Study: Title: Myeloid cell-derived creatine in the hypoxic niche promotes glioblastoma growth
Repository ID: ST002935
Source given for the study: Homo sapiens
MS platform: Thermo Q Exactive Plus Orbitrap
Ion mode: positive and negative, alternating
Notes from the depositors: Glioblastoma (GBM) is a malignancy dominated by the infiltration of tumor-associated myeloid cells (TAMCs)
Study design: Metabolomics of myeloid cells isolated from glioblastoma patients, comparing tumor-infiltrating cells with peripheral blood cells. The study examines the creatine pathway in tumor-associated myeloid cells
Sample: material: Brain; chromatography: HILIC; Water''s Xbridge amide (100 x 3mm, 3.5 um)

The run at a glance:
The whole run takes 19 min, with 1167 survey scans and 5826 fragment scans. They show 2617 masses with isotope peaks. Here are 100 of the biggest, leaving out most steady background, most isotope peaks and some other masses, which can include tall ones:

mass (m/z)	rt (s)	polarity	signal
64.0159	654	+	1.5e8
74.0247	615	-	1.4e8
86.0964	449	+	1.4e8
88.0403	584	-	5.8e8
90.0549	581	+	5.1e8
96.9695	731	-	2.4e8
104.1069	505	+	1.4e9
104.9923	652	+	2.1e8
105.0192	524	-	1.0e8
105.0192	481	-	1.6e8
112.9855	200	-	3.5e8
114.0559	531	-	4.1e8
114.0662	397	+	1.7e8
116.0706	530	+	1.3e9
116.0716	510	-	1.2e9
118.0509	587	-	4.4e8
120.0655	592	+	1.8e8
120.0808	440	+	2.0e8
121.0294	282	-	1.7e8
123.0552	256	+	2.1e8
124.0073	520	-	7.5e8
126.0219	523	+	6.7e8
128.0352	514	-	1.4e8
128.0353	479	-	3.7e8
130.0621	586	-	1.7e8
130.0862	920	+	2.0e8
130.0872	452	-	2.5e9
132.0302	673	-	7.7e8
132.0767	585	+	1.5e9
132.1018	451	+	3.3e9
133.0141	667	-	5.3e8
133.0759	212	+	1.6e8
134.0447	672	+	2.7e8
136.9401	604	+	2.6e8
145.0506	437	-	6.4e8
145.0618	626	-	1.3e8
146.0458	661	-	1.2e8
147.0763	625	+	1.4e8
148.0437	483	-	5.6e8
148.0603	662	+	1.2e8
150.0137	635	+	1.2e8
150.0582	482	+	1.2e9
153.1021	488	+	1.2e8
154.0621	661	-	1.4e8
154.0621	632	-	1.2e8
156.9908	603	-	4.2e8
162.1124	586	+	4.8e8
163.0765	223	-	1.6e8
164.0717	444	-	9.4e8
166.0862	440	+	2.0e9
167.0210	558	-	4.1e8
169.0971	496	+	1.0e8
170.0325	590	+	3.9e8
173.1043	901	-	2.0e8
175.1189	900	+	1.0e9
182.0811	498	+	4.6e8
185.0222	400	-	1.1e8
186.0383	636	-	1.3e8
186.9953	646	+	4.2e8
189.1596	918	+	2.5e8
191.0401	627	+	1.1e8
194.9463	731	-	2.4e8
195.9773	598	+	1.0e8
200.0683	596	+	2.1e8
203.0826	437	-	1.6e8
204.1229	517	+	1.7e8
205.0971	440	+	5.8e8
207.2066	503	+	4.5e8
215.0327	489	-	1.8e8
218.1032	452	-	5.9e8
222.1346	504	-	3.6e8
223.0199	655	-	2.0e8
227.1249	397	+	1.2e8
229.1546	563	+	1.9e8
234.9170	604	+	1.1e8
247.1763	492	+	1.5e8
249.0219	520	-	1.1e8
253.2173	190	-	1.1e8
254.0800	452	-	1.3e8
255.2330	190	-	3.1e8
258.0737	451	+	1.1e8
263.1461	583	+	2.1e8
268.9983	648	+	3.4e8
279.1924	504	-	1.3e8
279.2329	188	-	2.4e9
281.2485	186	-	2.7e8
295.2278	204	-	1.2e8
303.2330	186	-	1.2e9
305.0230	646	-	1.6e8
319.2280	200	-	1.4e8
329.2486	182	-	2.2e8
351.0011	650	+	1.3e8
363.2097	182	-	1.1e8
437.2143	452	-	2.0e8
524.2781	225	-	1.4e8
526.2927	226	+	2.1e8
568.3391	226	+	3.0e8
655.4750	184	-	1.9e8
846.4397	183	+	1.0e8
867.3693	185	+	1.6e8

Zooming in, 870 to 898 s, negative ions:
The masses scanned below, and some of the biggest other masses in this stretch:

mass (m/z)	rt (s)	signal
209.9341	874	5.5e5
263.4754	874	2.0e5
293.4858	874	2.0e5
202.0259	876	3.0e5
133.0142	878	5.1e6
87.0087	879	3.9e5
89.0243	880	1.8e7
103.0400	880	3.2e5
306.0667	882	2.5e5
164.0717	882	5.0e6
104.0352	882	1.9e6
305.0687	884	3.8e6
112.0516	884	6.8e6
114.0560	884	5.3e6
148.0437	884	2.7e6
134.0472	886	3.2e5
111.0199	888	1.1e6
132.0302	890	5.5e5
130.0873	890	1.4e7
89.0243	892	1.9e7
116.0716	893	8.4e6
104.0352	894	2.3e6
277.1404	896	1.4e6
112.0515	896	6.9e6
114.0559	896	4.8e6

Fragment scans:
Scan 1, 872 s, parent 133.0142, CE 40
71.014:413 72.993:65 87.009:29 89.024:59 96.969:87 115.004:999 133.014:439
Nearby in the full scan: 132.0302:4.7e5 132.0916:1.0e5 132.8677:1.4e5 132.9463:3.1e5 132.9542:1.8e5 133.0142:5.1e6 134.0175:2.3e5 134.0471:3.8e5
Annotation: Ion formula C4H5O5-; adduct and structure open.

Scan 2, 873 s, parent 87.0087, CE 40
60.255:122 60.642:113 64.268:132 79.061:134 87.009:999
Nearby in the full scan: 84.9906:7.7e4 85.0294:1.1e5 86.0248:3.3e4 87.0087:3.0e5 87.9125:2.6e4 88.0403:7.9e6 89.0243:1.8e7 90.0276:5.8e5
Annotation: Ion formula C3H3O3-; adduct and structure open. Another ion of the same compound would help confirm this.

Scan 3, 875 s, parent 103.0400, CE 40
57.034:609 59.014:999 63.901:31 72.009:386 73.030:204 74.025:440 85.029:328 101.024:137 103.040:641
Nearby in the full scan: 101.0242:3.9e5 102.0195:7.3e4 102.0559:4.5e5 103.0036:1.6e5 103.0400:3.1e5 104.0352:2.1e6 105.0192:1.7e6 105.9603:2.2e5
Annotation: Ion formula C4H7O3-; adduct and structure open.

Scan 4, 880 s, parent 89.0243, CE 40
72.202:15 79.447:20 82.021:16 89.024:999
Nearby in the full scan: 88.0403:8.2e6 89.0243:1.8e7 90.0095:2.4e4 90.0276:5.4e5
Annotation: Ion formula C3H5O3-; adduct and structure open. A better scan would help confirm this.

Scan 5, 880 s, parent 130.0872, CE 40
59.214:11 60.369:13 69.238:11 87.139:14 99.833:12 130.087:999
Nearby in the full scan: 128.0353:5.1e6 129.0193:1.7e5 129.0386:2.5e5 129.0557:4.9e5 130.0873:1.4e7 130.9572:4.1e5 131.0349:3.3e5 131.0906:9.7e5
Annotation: Ion formula C6H12NO2-; adduct and structure open. A better scan would help confirm this.

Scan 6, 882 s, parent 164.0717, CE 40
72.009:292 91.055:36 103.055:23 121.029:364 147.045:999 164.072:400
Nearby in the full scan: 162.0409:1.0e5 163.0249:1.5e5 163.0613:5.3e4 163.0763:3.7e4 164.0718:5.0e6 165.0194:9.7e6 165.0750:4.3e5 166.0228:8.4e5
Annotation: Losses from the precursor: NH3 to 147.045. Tentatively Phenylalanine, NC(Cc1ccccc1)C(=O)O (C9H11NO2, [M-H]-).
Possible structures for C9H11NO2 [M-H]- (probability):
Phenylalanine, NC(Cc1ccccc1)C(=O)O: 0.54
none of these: 0.46

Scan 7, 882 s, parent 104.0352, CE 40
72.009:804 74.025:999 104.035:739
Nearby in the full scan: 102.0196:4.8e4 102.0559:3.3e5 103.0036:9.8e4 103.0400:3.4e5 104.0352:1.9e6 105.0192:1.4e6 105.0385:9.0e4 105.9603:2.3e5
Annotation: Losses from the precursor: CH2O to 74.025, CH4O to 72.009. Assigned product ions: 74.025 C2H4NO2-, 72.009 C2H2NO2-. [M-H]- of C3H7NO3; probably SERINE, NC(CO)C(=O)O or a near isomer.
Possible structures for C3H7NO3 [M-H]- (probability):
SERINE, NC(CO)C(=O)O: 0.40
2,3-dihydroxypropanamide, NC(=O)C(O)CO: 0.05
none of these: 0.55

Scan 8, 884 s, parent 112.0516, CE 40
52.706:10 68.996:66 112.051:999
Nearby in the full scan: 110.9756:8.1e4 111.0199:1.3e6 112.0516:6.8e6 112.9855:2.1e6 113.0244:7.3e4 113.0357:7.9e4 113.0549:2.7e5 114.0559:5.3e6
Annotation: Ion formula C4H6N3O-; adduct and structure open. A better scan would help confirm this.

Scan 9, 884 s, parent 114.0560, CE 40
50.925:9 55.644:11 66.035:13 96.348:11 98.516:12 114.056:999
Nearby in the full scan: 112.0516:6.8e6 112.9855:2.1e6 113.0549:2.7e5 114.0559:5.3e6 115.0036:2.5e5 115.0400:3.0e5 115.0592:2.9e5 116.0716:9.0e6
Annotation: Ion formula C5H8NO2-; adduct and structure open. A better scan would help confirm this.

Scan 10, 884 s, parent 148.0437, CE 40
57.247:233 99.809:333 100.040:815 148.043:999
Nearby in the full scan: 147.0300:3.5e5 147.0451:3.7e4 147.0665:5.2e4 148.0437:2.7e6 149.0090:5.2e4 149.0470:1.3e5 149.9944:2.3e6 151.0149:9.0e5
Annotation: Losses from the precursor: CH4S to 100.040. C5H10NO2S-; most likely C5H11NO2S as [M-H]-. No structure assigned. A better scan would help confirm this.
Possible structures for C5H11NO2S [M-H]- (probability):
Methionine, CSCCC(N)C(=O)O: 0.27
none of these: 0.73

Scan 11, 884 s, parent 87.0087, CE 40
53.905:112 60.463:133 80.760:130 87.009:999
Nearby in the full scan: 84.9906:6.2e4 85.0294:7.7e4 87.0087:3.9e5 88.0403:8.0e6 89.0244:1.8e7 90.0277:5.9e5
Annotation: Ion formula C3H3O3-; adduct and structure open. Another ion of the same compound would help confirm this.

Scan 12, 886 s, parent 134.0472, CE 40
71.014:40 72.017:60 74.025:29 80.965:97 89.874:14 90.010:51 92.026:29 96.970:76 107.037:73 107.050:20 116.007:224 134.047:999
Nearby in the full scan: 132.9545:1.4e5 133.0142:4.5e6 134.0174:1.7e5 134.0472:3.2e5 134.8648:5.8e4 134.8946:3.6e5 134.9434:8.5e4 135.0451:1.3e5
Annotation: Losses from the precursor: HCN to 107.037. Fragment formulas: 107.037 C4H3N4-, 92.026 C4H2N3-, 90.010 C4N3-. Ion formula C5H4N5-; adduct and structure open.

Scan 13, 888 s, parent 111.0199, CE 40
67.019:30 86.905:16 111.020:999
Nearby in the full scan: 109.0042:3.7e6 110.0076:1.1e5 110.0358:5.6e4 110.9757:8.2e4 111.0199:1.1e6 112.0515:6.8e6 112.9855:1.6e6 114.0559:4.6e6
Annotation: Ion formula C4H3N2O2-; adduct and structure open. A better scan would help confirm this.

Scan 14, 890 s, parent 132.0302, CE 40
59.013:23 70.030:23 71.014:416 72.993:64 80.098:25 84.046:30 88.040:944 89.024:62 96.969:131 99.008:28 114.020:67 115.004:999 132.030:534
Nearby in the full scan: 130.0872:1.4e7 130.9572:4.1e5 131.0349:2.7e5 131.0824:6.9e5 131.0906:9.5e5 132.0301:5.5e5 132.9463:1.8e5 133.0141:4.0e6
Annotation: Losses from the precursor: NH3 to 115.004, CO2 to 88.040. Ion formula C4H6NO4-; adduct and structure open. Likely class: Carboxylic acids and derivatives. A better scan would help confirm this.

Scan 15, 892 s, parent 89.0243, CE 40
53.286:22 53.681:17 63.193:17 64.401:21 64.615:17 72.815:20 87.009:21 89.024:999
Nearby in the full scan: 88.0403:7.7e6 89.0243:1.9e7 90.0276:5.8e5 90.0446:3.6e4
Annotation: Ion formula C3H5O3-; adduct and structure open. A better scan would help confirm this.

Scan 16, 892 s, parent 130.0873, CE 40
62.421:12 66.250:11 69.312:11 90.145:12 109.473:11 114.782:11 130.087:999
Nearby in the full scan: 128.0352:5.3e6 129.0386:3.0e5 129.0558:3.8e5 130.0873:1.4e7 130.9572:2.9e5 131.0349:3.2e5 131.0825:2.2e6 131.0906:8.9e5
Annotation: Ion formula C6H12NO2-; adduct and structure open. A better scan would help confirm this.

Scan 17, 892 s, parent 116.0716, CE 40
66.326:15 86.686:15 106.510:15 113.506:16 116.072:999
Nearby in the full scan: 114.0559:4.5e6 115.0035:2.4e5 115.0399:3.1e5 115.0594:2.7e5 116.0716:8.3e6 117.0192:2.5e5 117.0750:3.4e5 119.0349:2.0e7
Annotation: Ion formula C5H10NO2-; adduct and structure open. A better scan would help confirm this.

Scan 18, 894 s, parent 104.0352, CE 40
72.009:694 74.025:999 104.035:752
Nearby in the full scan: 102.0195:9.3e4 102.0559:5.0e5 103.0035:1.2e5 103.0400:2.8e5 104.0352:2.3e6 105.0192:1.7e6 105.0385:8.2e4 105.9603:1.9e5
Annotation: Losses from the precursor: CH2O to 74.025, CH4O to 72.009. [M-H]- of C3H7NO3; a weak lead is SERINE, NC(CO)C(=O)O or something close to it.
Possible structures for C3H7NO3 [M-H]- (probability):
SERINE, NC(CO)C(=O)O: 0.44
none of these: 0.56

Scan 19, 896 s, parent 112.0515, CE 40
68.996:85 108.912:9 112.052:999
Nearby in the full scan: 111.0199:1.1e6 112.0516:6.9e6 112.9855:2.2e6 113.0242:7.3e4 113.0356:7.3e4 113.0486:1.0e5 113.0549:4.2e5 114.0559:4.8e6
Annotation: Ion formula C4H6N3O-; adduct and structure open. A better scan would help confirm this.

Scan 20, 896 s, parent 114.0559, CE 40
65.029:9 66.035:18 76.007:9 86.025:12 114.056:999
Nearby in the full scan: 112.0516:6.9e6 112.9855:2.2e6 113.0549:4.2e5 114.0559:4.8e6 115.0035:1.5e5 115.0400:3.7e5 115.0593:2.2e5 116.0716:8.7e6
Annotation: Losses from the precursor: C2H4 to 86.025. Peaks explained: 86.025 C3H4NO2-, 66.035 C4H4N-. C5H8NO2-; most likely C5H9NO2 as [M-H]-. No structure assigned.

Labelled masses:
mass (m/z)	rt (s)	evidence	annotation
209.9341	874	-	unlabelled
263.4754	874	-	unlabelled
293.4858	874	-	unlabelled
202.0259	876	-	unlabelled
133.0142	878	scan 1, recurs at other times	C4H5O5- (perhaps background, or a peak's tail)
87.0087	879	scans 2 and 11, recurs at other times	probably C3H3O3- (perhaps background, or a peak's tail)
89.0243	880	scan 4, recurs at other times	probably C3H5O3- (perhaps background, or a peak's tail)
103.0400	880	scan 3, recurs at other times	C4H7O3- (perhaps background, or a peak's tail)
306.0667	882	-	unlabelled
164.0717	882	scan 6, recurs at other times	tentatively Phenylalanine, C9H11NO2 [M-H]- (perhaps background, or a peak's tail)
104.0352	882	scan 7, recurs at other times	likely SERINE or an isomer, C3H7NO3 [M-H]- (perhaps background, or a peak's tail)
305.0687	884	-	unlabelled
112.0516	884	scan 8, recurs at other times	probably C4H6N3O- (perhaps background, or a peak's tail)
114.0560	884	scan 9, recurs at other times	probably C5H8NO2- (perhaps background, or a peak's tail)
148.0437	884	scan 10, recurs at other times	probably C5H11NO2S [M-H]- (perhaps background, or a peak's tail)
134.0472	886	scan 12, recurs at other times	probably C5H4N5- (perhaps background, or a peak's tail)
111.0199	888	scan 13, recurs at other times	probably C4H3N2O2- (perhaps background, or a peak's tail)
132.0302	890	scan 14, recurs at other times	probably C4H6NO4- (perhaps background, or a peak's tail)
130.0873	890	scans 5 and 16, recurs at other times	probably C6H12NO2- (perhaps background, or a peak's tail)
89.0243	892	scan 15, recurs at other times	probably C3H5O3- (perhaps background, or a peak's tail)
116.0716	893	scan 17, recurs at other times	probably C5H10NO2- (perhaps background, or a peak's tail)
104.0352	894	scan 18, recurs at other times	tentatively SERINE or an isomer, C3H7NO3 [M-H]- (perhaps background, or a peak's tail)
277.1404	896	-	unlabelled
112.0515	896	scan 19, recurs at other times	probably C4H6N3O- (perhaps background, or a peak's tail)
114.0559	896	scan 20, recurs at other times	probably C5H9NO2 [M-H]- (perhaps background, or a peak's tail)